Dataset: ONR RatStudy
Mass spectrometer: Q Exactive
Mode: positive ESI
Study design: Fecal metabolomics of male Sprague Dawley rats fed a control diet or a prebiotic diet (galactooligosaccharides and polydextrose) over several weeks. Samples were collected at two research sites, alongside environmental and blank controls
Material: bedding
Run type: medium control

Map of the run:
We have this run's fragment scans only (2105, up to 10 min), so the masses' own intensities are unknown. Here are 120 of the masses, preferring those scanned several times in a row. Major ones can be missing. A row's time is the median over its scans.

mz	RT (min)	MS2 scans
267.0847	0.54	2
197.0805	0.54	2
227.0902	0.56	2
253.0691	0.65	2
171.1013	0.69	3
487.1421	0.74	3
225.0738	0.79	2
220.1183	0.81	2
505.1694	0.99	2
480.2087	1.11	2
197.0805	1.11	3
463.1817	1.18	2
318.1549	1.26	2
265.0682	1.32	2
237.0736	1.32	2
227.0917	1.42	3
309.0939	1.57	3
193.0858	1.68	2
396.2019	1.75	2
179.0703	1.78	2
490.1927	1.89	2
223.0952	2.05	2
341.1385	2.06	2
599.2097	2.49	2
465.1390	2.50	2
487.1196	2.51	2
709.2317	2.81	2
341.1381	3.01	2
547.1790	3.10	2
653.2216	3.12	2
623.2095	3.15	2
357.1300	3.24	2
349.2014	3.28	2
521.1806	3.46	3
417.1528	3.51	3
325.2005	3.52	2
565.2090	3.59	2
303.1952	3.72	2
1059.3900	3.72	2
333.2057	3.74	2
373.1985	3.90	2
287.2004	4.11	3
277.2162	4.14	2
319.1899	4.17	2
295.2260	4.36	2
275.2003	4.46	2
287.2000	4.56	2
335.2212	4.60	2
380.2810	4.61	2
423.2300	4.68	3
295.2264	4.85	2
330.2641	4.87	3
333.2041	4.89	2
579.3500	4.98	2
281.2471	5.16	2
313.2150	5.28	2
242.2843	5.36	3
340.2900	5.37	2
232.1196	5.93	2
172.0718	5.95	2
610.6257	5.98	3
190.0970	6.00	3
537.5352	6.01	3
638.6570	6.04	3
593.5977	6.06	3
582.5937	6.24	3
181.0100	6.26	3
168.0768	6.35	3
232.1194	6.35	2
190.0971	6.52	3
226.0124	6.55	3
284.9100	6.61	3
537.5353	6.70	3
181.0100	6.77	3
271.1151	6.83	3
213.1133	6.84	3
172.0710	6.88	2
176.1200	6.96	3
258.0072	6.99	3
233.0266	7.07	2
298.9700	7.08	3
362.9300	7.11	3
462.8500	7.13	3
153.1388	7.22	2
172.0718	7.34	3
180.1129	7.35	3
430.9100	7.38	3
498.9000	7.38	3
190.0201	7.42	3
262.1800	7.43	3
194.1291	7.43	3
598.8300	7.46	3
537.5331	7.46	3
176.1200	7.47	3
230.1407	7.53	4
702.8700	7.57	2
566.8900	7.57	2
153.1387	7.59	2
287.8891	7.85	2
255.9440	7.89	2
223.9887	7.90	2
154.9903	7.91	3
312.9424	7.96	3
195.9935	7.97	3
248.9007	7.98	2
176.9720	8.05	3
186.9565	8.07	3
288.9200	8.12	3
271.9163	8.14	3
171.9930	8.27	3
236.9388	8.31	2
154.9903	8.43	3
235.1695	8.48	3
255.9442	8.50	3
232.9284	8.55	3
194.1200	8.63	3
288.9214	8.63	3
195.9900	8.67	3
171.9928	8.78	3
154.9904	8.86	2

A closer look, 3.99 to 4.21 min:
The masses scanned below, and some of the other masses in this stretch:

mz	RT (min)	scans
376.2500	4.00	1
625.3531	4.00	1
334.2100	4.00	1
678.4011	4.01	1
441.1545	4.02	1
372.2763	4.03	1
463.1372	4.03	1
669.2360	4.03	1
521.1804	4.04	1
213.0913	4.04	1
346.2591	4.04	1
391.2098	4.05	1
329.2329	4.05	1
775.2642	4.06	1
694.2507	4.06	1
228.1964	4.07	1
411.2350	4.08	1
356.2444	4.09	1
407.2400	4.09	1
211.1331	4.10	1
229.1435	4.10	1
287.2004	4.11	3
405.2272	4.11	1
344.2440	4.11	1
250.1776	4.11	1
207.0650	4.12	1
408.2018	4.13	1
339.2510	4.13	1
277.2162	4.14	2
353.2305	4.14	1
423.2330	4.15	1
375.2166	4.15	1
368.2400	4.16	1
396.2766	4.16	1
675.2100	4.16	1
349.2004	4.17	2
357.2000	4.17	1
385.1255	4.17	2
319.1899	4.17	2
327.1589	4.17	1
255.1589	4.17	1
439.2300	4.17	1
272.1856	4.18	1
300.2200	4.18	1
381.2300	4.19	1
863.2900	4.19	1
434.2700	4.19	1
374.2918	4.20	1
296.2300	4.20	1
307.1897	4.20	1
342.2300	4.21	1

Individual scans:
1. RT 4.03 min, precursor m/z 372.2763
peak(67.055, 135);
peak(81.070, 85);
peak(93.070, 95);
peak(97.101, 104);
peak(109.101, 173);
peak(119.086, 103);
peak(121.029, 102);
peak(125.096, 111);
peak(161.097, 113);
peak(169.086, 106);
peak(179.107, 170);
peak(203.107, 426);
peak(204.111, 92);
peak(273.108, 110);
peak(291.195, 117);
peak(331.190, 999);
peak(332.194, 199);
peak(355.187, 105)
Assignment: By mass alone: 119.086 C9H11+, 109.101 C8H13+, 97.101 C7H13+, 93.070 C7H9+, 81.070 C6H9+, 67.055 C5H7+. Formula: undetermined. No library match.

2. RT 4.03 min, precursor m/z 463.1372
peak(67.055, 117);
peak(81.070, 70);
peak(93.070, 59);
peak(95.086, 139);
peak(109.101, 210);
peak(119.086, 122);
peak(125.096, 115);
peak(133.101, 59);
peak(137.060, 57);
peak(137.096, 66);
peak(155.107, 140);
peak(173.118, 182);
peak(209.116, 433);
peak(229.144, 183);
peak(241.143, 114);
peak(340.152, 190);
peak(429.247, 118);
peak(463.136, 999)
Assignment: By mass alone: 133.101 C10H13+, 119.086 C9H11+, 109.101 C8H13+, 95.086 C7H11+, 93.070 C7H9+, 81.070 C6H9+, 67.055 C5H7+. Formula: undetermined. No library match.

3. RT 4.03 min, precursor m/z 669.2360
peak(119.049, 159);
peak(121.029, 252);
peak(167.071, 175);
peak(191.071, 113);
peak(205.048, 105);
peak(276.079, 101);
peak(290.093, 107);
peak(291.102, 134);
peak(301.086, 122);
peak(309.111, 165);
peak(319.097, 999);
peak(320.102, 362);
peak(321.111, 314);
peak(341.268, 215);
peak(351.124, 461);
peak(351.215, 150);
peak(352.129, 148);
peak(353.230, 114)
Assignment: Best ion formula, uncertain: C38H37O11+. Estimated probability 0.67.
Peak formulas, by exact mass: 119.049 C8H7O+ | 121.029 C7H5O2+ | 167.071 C9H11O3+ | 191.071 C11H11O3+ | 276.079 C18H12O3+• | 290.093 C19H14O3+• | 291.102 C19H15O3+ | 301.086 C20H13O3+ | 309.111 C19H17O4+ | 319.097 C20H15O4+ | 321.111 C20H17O4+ | 351.124 C21H19O5+

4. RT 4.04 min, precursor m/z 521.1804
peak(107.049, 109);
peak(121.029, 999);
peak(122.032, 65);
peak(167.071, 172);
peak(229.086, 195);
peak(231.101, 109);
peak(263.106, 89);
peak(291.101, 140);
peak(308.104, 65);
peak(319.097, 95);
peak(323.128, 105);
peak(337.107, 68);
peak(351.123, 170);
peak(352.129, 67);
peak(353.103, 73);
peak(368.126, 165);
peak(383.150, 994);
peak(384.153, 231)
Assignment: Likely formula C29H28O9 ([M+H]+, ion C29H29O9+). Estimated probability 0.71.
Peak formulas, by exact mass: 107.049 C7H7O+ | 121.029 C7H5O2+ | 167.071 C9H11O3+ | 229.086 C14H13O3+ | 231.101 C14H15O3+ | 263.106 C18H15O2+ | 291.101 C19H15O3+ | 319.097 C20H15O4+ | 323.128 C20H19O4+ | 337.107 C20H17O5+ | 351.123 C21H19O5+ | 353.103 C20H17O6+ | 368.126 C21H20O6+• | 383.150 C22H23O6+

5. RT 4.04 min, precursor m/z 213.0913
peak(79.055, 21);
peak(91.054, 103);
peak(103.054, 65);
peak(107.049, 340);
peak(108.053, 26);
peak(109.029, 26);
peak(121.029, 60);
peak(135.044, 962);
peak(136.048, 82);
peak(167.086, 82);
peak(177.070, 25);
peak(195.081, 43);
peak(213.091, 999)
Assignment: Composition C14H13O2+; not identified further. Estimated probability 1.00. Likely class: Stilbenes.
Peak formulas, by exact mass: 91.054 C7H7+ | 103.054 C8H7+ | 107.049 C7H7O+ | 121.029 C7H5O2+ loss of C7H8 | 135.044 C8H7O2+ loss of C6H6 | 167.086 C13H11+ loss of CH2O2 | 195.081 C14H11O+ loss of H2O | 213.091 C14H13O2+ precursor

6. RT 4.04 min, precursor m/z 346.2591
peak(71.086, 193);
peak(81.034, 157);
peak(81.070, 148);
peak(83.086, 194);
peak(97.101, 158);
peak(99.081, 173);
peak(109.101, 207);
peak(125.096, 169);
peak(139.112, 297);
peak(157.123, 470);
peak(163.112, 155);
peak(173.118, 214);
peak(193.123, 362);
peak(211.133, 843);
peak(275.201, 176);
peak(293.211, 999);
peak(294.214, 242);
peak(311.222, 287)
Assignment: Likely formula C18H32O5 ([M+NH4]+, ion C18H36NO5+). Estimated probability 0.99.
Peak formulas, by exact mass: 71.086 C5H11+ | 81.034 C5H5O+ | 81.070 C6H9+ | 83.086 C6H11+ | 97.101 C7H13+ | 99.081 C6H11O+ | 109.101 C8H13+ | 125.096 C8H13O+ | 139.112 C9H15O+ | 157.123 C9H17O2+ | 163.112 C11H15O+ | 173.118 C9H17O3+ | 275.201 C18H27O2+ | 293.211 C18H29O3+ loss of 2 H2O + NH3 | 311.222 C18H31O4+ loss of H2O + NH3

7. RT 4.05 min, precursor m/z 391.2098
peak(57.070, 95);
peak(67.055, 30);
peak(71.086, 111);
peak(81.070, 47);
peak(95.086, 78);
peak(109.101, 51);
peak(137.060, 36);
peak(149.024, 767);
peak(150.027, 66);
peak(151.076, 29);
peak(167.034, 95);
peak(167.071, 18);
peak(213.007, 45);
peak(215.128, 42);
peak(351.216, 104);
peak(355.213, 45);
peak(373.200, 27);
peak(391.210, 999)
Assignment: Best ion formula, uncertain: C20H32NaO6+. Estimated probability 0.67.
Peak formulas, by exact mass: 57.070 C4H9+ | 71.086 C5H11+ | 81.070 C6H9+ | 95.086 C7H11+ | 109.101 C8H13+ | 137.060 C8H9O2+ | 149.024 C8H5O3+ | 167.034 C8H7O4+ | 215.128 C11H19O4+ | 355.213 C19H31O6+ loss of CHNa | 391.210 C20H32NaO6+ precursor

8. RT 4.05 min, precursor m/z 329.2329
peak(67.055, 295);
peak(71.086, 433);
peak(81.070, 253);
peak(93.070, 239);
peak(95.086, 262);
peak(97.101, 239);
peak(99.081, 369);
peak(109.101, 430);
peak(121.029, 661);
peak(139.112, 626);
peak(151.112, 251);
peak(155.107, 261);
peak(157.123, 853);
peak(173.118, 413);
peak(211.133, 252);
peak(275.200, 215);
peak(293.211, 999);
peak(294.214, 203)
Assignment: Elutes with scan 6, and together they fit one molecule, C18H32O5, as [M+NH4]+ there and [M+H]+ here. So this ion is probably C18H33O5+.
Peak formulas, by exact mass: 67.055 C5H7+ | 71.086 C5H11+ | 81.070 C6H9+ | 93.070 C7H9+ | 95.086 C7H11+ | 97.101 C7H13+ | 99.081 C6H11O+ | 109.101 C8H13+ | 121.029 C7H5O2+ | 139.112 C9H15O+ | 151.112 C10H15O+ | 155.107 C9H15O2+ | 157.123 C9H17O2+ | 173.118 C9H17O3+ | 211.133 C12H19O3+ | 275.200 C18H27O2+ loss of 3 H2O | 293.211 C18H29O3+ loss of 2 H2O

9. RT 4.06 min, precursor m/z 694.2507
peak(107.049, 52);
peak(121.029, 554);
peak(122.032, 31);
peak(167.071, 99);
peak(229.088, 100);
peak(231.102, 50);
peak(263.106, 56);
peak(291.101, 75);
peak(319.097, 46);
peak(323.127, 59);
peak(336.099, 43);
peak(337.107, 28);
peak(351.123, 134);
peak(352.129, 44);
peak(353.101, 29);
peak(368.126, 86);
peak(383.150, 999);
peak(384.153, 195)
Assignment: Likely formula C36H36O13 ([M+NH4]+, ion C36H40NO13+). Estimated probability 0.93.
Peak formulas, by exact mass: 107.049 C7H7O+ | 121.029 C7H5O2+ | 167.071 C9H11O3+ | 229.088 C17H11N+• | 231.102 C14H15O3+ | 263.106 C18H15O2+ | 291.101 C19H15O3+ | 319.097 C20H15O4+ | 323.127 C20H19O4+ | 351.123 C21H19O5+ | 383.150 C22H23O6+

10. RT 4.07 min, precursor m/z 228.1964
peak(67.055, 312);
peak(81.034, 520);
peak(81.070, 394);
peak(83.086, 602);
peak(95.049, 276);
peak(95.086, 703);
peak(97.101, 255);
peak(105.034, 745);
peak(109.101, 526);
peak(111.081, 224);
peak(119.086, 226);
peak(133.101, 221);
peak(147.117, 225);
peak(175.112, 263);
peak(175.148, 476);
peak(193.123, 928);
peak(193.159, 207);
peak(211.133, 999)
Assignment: Likely formula C13H22O2 ([M+NH4]+, ion C13H26NO2+). Estimated probability 0.90.
Peak formulas, by exact mass: 67.055 C5H7+ | 81.034 C5H5O+ | 81.070 C6H9+ | 83.086 C6H11+ | 95.049 C6H7O+ | 95.086 C7H11+ | 97.101 C7H13+ | 109.101 C8H13+ | 111.081 C7H11O+ | 119.086 C9H11+ | 133.101 C10H13+ | 147.117 C11H15+ | 175.148 C13H19+ loss of 2 H2O + NH3 | 193.159 C13H21O+ loss of H2O + NH3

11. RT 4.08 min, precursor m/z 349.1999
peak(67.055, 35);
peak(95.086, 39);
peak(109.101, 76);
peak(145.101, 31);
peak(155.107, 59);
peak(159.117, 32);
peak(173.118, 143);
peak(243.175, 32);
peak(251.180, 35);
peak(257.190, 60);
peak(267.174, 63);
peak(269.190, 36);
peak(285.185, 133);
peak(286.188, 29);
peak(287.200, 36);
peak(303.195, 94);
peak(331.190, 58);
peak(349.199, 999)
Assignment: Composition C20H29O5+; not identified further. This scan alone may not settle the call. Estimated probability 0.95.
Peak formulas, by exact mass: 67.055 C5H7+ | 95.086 C7H11+ | 109.101 C8H13+ | 145.101 C11H13+ | 155.107 C9H15O2+ | 159.117 C12H15+ | 173.118 C9H17O3+ | 243.175 C17H23O+ | 251.180 C19H23+ | 257.190 C18H25O+ loss of C2H4O4 | 267.174 C19H23O+ | 269.190 C19H25O+ loss of CH4O4 | 285.185 C19H25O2+ loss of CH2O2 + H2O | 287.200 C19H27O2+ loss of CH2O3 | 303.195 C19H27O3+ loss of CH2O2 | 331.190 C20H27O4+ loss of H2O | 349.199 C20H29O5+ precursor

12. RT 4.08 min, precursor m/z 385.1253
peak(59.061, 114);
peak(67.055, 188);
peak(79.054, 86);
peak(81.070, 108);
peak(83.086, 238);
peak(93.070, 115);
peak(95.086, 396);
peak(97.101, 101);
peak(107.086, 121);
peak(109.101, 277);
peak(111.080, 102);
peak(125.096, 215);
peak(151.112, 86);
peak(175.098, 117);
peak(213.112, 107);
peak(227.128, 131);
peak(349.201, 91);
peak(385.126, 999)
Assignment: Best ion formula, uncertain: C19H22NaO7+. Estimated probability 0.57.
Peak formulas, by exact mass: 67.055 C5H7+ | 79.054 C6H7+ | 81.070 C6H9+ | 83.086 C6H11+ | 93.070 C7H9+ | 95.086 C7H11+ | 97.101 C7H13+ | 107.086 C8H11+ | 109.101 C8H13+ | 111.080 C7H11O+ | 125.096 C8H13O+ | 151.112 C10H15O+ | 175.098 C8H15O4+ | 213.112 C11H17O4+ | 227.128 C12H19O4+ | 385.126 C19H22NaO7+ precursor

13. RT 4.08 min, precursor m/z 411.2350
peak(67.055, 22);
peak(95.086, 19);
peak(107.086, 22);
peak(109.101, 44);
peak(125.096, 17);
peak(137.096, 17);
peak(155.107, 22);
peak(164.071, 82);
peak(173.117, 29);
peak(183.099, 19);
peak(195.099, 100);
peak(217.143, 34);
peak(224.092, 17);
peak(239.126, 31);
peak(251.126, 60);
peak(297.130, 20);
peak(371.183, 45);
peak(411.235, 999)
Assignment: By mass alone: 109.101 C8H13+, 107.086 C8H11+, 95.086 C7H11+, 67.055 C5H7+. Formula: undetermined. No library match.

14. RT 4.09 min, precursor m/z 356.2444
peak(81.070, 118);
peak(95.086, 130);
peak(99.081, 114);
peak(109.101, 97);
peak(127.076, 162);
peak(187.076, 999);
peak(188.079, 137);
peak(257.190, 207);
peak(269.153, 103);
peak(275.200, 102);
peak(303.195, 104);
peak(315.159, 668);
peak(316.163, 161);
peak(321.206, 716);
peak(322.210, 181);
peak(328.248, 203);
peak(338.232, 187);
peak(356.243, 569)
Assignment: Composition C19H34NO5+; not identified further. Estimated probability 1.00.
Peak formulas, by exact mass: 81.070 C6H9+ | 95.086 C7H11+ | 99.081 C6H11O+ | 109.101 C8H13+ | 127.076 C7H11O2+ | 187.076 C12H11O2+ | 257.190 C18H25O+ | 275.200 C18H27O2+ | 303.195 C19H27O3+ loss of 2 H2O + NH3 | 321.206 C19H29O4+ loss of H2O + NH3 | 328.248 C18H34NO4+ loss of CO | 338.232 C19H32NO4+ loss of H2O | 356.243 C19H34NO5+ precursor

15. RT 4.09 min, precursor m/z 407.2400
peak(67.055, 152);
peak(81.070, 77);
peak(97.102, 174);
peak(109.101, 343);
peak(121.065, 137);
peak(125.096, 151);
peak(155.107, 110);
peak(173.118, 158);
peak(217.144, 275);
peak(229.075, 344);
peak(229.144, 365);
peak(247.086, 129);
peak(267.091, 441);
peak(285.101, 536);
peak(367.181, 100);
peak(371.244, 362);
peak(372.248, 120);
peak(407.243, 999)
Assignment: By mass alone: 109.101 C8H13+, 97.102 C7H13+, 81.070 C6H9+, 67.055 C5H7+. Formula: undetermined. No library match.

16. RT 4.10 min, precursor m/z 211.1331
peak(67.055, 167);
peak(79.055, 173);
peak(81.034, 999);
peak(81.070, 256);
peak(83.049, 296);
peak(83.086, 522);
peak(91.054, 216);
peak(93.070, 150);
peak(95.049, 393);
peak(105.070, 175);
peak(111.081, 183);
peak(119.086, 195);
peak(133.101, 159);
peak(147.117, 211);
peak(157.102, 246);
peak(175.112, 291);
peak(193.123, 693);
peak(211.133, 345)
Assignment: Composition C12H19O3+; not identified further. Estimated probability 1.00.
Peak formulas, by exact mass: 67.055 C5H7+ | 79.055 C6H7+ | 81.034 C5H5O+ | 81.070 C6H9+ | 83.049 C5H7O+ | 83.086 C6H11+ | 91.054 C7H7+ | 93.070 C7H9+ | 95.049 C6H7O+ | 105.070 C8H9+ | 111.081 C7H11O+ | 119.086 C9H11+ loss of C3H8O3 | 133.101 C10H13+ loss of C2H6O3 | 147.117 C11H15+ loss of CH2O2 + H2O | 157.102 C12H13+ loss of 3 H2O | 175.112 C12H15O+ loss of 2 H2O | 193.123 C12H17O2+ loss of H2O | 211.133 C12H19O3+ precursor

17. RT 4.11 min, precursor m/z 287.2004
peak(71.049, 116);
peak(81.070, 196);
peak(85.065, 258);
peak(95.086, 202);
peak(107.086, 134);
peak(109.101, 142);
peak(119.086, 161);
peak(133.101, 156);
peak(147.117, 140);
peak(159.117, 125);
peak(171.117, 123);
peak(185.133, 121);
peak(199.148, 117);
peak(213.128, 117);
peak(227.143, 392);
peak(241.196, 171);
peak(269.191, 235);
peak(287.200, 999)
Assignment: Composition C19H27O2+; not identified further. This scan alone may not settle the call. Estimated probability 0.98.
Peak formulas, by exact mass: 71.049 C4H7O+ | 81.070 C6H9+ | 85.065 C5H9O+ | 95.086 C7H11+ | 107.086 C8H11+ | 109.101 C8H13+ | 119.086 C9H11+ | 133.101 C10H13+ | 147.117 C11H15+ | 159.117 C12H15+ | 171.117 C13H15+ | 185.133 C14H17+ | 199.148 C15H19+ loss of C4H8O2 | 213.128 C15H17O+ loss of C4H10O | 227.143 C16H19O+ loss of C3H8O | 241.196 C18H25+ loss of CH2O2 | 269.191 C19H25O+ loss of H2O | 287.200 C19H27O2+ precursor

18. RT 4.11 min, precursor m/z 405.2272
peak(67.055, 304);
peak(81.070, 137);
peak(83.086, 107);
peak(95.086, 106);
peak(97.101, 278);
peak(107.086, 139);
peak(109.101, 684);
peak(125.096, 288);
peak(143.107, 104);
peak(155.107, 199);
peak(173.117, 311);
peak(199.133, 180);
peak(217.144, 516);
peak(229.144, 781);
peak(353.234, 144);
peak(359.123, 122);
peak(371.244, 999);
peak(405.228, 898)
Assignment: Likely formula C21H34O6 ([M+Na]+, ion C21H34NaO6+). Estimated probability 0.77.
Peak formulas, by exact mass: 67.055 C5H7+ | 81.070 C6H9+ | 83.086 C6H11+ | 95.086 C7H11+ | 97.101 C7H13+ | 107.086 C8H11+ | 109.101 C8H13+ | 125.096 C8H13O+ | 143.107 C8H15O2+ | 155.107 C9H15O2+ | 173.117 C9H17O3+ | 199.133 C11H19O3+ | 217.144 C11H21O4+ | 229.144 C12H21O4+ | 353.234 C20H33O5+ loss of CHNaO | 405.228 C21H34NaO6+ precursor

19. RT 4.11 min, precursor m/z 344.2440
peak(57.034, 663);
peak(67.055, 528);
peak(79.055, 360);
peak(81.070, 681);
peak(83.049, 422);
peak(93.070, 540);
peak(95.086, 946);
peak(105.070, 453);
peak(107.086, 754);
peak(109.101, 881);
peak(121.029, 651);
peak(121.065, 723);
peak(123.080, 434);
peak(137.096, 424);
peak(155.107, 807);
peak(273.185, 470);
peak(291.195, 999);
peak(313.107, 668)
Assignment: Likely formula C18H30O5 ([M+NH4]+, ion C18H34NO5+). Estimated probability 0.93.
Peak formulas, by exact mass: 57.034 C3H5O+ | 67.055 C5H7+ | 79.055 C6H7+ | 81.070 C6H9+ | 83.049 C5H7O+ | 93.070 C7H9+ | 95.086 C7H11+ | 105.070 C8H9+ | 107.086 C8H11+ | 109.101 C8H13+ | 121.029 C7H5O2+ | 121.065 C8H9O+ | 123.080 C8H11O+ | 137.096 C9H13O+ | 155.107 C9H15O2+ | 273.185 C18H25O2+ | 291.195 C18H27O3+ loss of 2 H2O + NH3

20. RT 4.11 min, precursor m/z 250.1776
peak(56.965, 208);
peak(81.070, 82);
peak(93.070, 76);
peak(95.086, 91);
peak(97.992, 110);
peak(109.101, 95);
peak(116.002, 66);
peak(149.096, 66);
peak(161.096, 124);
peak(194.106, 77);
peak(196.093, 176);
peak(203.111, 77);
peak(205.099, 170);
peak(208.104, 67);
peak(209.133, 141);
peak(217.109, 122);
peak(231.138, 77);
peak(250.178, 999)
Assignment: Composition C13H25NNaO2+; not identified further. Another ion of the same compound would help confirm this. Some main peaks are unassigned, so the spectrum may be mixed.

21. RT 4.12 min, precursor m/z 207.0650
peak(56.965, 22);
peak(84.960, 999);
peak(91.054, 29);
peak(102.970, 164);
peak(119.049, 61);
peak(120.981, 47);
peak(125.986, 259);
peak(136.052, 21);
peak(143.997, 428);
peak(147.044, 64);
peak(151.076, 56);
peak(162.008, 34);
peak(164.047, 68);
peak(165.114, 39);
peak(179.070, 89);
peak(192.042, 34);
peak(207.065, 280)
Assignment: Best ion formula, uncertain: C11H11O4+. Some main peaks are unassigned, so the spectrum may be mixed.

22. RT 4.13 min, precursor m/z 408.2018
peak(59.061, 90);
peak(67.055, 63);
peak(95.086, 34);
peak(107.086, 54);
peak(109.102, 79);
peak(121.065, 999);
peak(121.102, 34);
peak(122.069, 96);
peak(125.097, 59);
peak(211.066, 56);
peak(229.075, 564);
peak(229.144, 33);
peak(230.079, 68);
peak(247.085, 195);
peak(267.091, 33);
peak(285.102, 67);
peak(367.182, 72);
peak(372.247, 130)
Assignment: Best ion formula, uncertain: C21H30NO7+. Estimated probability 0.56.
Peak formulas, by exact mass: 67.055 C5H7+ | 107.086 C8H11+ | 109.102 C8H13+ | 121.065 C8H9O+ | 125.097 C8H13O+ | 229.075 C13H11NO3+• | 247.085 C13H13NO4+•

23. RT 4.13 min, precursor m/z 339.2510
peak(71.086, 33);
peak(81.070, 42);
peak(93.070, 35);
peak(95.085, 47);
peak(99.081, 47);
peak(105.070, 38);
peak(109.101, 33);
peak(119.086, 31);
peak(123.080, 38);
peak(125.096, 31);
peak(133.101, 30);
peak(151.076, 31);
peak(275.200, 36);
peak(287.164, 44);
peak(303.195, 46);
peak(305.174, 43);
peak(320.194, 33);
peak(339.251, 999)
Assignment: Best ion formula, uncertain: C20H35O4+. Estimated probability 0.57.
Peak formulas, by exact mass: 71.086 C5H11+ | 81.070 C6H9+ | 93.070 C7H9+ | 95.085 C7H11+ | 99.081 C6H11O+ | 105.070 C8H9+ | 109.101 C8H13+ | 119.086 C9H11+ | 123.080 C8H11O+ | 125.096 C8H13O+ | 133.101 C10H13+ | 151.076 C9H11O2+ | 275.200 C18H27O2+ | 339.251 C20H35O4+ precursor

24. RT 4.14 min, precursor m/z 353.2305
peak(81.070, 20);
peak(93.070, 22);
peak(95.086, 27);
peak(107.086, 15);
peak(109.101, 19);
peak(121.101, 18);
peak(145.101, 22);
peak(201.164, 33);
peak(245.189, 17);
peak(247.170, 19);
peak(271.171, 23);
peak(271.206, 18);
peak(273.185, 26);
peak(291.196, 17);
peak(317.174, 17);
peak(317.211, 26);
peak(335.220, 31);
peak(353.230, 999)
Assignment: Best ion formula, uncertain: C20H33O5+. Estimated probability 0.67.
Peak formulas, by exact mass: 81.070 C6H9+ | 93.070 C7H9+ | 95.086 C7H11+ | 107.086 C8H11+ | 109.101 C8H13+ | 121.101 C9H13+ | 145.101 C11H13+ | 201.164 C15H21+ | 245.189 C17H25O+ | 247.170 C16H23O2+ | 271.171 C18H23O2+ | 271.206 C19H27O+ | 273.185 C18H25O2+ | 291.196 C18H27O3+ loss of C2H6O2 | 317.211 C20H29O3+ loss of 2 H2O | 335.220 C20H31O4+ loss of H2O | 353.230 C20H33O5+ precursor

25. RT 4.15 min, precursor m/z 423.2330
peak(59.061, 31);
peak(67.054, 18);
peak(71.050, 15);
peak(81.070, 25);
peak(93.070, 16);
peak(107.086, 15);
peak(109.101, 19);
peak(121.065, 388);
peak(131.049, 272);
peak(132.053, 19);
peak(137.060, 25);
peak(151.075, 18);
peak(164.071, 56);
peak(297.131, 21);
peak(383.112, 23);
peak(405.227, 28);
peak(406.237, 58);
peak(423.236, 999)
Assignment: By mass alone: 81.070 C6H9+, 59.061 C2H7N2+. Formula: undetermined. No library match.

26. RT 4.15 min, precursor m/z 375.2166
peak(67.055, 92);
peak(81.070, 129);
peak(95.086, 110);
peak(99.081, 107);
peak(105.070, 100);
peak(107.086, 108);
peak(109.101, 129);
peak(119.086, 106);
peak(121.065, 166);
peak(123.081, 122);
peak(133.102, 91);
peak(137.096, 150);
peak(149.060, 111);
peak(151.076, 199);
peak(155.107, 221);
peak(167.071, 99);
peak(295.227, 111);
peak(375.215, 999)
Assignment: Composition C22H31O5+; not identified further. Estimated probability 0.98.
Peak formulas, by exact mass: 67.055 C5H7+ | 81.070 C6H9+ | 95.086 C7H11+ | 99.081 C6H11O+ | 105.070 C8H9+ | 107.086 C8H11+ | 109.101 C8H13+ | 119.086 C9H11+ | 121.065 C8H9O+ | 123.081 C8H11O+ | 133.102 C10H13+ | 137.096 C9H13O+ | 149.060 C9H9O2+ | 151.076 C9H11O2+ | 155.107 C9H15O2+ | 167.071 C9H11O3+ | 375.215 C22H31O5+ precursor

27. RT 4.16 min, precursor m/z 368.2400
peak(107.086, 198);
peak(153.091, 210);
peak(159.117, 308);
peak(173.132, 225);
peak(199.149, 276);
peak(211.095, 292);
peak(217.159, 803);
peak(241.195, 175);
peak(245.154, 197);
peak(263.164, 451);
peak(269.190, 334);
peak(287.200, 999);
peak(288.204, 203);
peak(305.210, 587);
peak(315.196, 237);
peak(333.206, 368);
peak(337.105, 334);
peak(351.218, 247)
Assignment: By mass alone: 173.132 C13H17+, 159.117 C12H15+, 107.086 C8H11+. Formula: undetermined. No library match.

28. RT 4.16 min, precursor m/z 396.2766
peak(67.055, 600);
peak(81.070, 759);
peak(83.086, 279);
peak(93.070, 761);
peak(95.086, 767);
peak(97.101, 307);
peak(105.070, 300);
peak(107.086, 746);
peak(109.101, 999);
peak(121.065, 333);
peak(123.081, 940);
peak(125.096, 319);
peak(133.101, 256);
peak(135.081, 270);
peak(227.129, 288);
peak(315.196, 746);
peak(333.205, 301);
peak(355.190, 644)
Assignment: Best ion formula, uncertain: C22H38NO5+. Estimated probability 0.61.
Peak formulas, by exact mass: 67.055 C5H7+ | 81.070 C6H9+ | 83.086 C6H11+ | 93.070 C7H9+ | 95.086 C7H11+ | 97.101 C7H13+ | 105.070 C8H9+ | 107.086 C8H11+ | 109.101 C8H13+ | 121.065 C8H9O+ | 123.081 C8H11O+ | 125.096 C8H13O+ | 133.101 C10H13+ | 135.081 C9H11O+ | 227.129 C12H19O4+ | 315.196 C20H27O3+ | 333.205 C20H29O4+

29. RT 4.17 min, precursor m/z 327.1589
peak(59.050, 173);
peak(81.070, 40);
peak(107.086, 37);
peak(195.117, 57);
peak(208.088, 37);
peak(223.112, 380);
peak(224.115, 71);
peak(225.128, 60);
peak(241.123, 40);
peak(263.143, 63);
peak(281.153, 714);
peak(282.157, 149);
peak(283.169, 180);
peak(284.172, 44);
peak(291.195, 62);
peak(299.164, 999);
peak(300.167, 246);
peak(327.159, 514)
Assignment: Composition C20H23O4+; not identified further. Estimated probability 1.00.
Peak formulas, by exact mass: 59.050 C3H7O+ | 81.070 C6H9+ | 195.117 C15H15+ | 223.112 C16H15O+ | 225.128 C16H17O+ | 263.143 C19H19O+ loss of CH2O2 + H2O | 281.153 C19H21O2+ loss of CH2O2 | 283.169 C19H23O2+ loss of CO2 | 299.164 C19H23O3+ loss of CO | 327.159 C20H23O4+ precursor

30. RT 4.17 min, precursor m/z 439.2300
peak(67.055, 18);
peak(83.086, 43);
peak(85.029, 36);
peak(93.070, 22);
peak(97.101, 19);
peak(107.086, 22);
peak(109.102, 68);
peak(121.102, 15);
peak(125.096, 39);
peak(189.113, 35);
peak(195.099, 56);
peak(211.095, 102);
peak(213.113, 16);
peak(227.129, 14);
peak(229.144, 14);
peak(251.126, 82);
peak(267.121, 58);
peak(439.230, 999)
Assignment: Likely formula C21H36O8 ([M+Na]+, ion C21H36NaO8+). Estimated probability 0.95.
Peak formulas, by exact mass: 67.055 C5H7+ | 83.086 C6H11+ | 85.029 C4H5O2+ | 93.070 C7H9+ | 97.101 C7H13+ | 107.086 C8H11+ | 109.102 C8H13+ | 121.102 C9H13+ | 125.096 C8H13O+ | 189.113 C9H17O4+ | 195.099 C9H16NaO3+ | 211.095 C9H16NaO4+ | 213.113 C11H17O4+ | 227.129 C12H19O4+ | 229.144 C12H21O4+ | 251.126 C12H20NaO4+ | 267.121 C12H20NaO5+ | 439.230 C21H36NaO8+ precursor

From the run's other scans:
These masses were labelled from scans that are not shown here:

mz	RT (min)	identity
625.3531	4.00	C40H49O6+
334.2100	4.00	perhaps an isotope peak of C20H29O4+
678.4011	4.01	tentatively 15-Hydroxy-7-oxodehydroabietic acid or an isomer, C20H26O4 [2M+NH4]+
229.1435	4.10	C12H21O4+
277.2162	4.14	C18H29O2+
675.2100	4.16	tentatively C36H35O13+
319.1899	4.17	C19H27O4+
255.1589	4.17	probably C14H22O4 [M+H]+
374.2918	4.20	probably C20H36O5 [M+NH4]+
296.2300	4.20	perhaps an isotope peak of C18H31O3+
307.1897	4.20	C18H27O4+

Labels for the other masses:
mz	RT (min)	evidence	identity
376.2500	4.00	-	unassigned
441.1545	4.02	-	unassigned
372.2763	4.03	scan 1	unassigned
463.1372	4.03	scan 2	unassigned
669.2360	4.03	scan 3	tentatively C38H37O11+
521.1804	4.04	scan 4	probably C29H28O9 [M+H]+
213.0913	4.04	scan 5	C14H13O2+
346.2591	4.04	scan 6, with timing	probably [M+NH4]+ of the molecule that gives 329.2329 (C18H32O5)
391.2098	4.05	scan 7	tentatively C20H32NaO6+
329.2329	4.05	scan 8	probably C18H32O5 [M+H]+
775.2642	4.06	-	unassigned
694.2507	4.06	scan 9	probably C36H36O13 [M+NH4]+
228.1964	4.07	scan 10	probably C13H22O2 [M+NH4]+
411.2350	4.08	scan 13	unassigned
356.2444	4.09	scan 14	C19H34NO5+
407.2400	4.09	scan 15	unassigned
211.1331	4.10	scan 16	C12H19O3+
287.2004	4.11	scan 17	probably C19H27O2+
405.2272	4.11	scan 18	probably C21H34O6 [M+Na]+
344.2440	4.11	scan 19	probably C18H30O5 [M+NH4]+
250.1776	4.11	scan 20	probably C13H25NNaO2+ (the spectrum may be mixed)
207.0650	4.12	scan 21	tentatively C11H11O4+ (the spectrum may be mixed)
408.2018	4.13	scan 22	tentatively C21H30NO7+
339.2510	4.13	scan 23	tentatively C20H35O4+
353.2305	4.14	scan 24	tentatively C20H33O5+
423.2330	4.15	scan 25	unassigned
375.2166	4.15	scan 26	C22H31O5+
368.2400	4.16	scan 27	unassigned
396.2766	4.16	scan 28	tentatively C22H38NO5+
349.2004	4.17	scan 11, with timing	probably C20H29O5+, though it may just be [M+Na]+ of the molecule that gives 344.2440 (C18H30O5)
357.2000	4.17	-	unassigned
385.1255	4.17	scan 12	tentatively C19H22NaO7+
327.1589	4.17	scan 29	C20H23O4+
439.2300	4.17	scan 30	probably C21H36O8 [M+Na]+
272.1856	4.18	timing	probably [M+NH4]+ of the molecule that gives 255.1589 (C14H22O4)
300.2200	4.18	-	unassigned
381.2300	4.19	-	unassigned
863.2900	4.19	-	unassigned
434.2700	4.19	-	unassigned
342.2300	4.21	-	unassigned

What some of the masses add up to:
- At 4.05 min, 2 masses probably come from one molecule, C18H32O5: 329.2329 [M+H]+ and 346.2591 [M+NH4]+.
- At 4.17 min, 2 masses probably come from one molecule, C14H22O4: 255.1589 [M+H]+ and 272.1856 [M+NH4]+.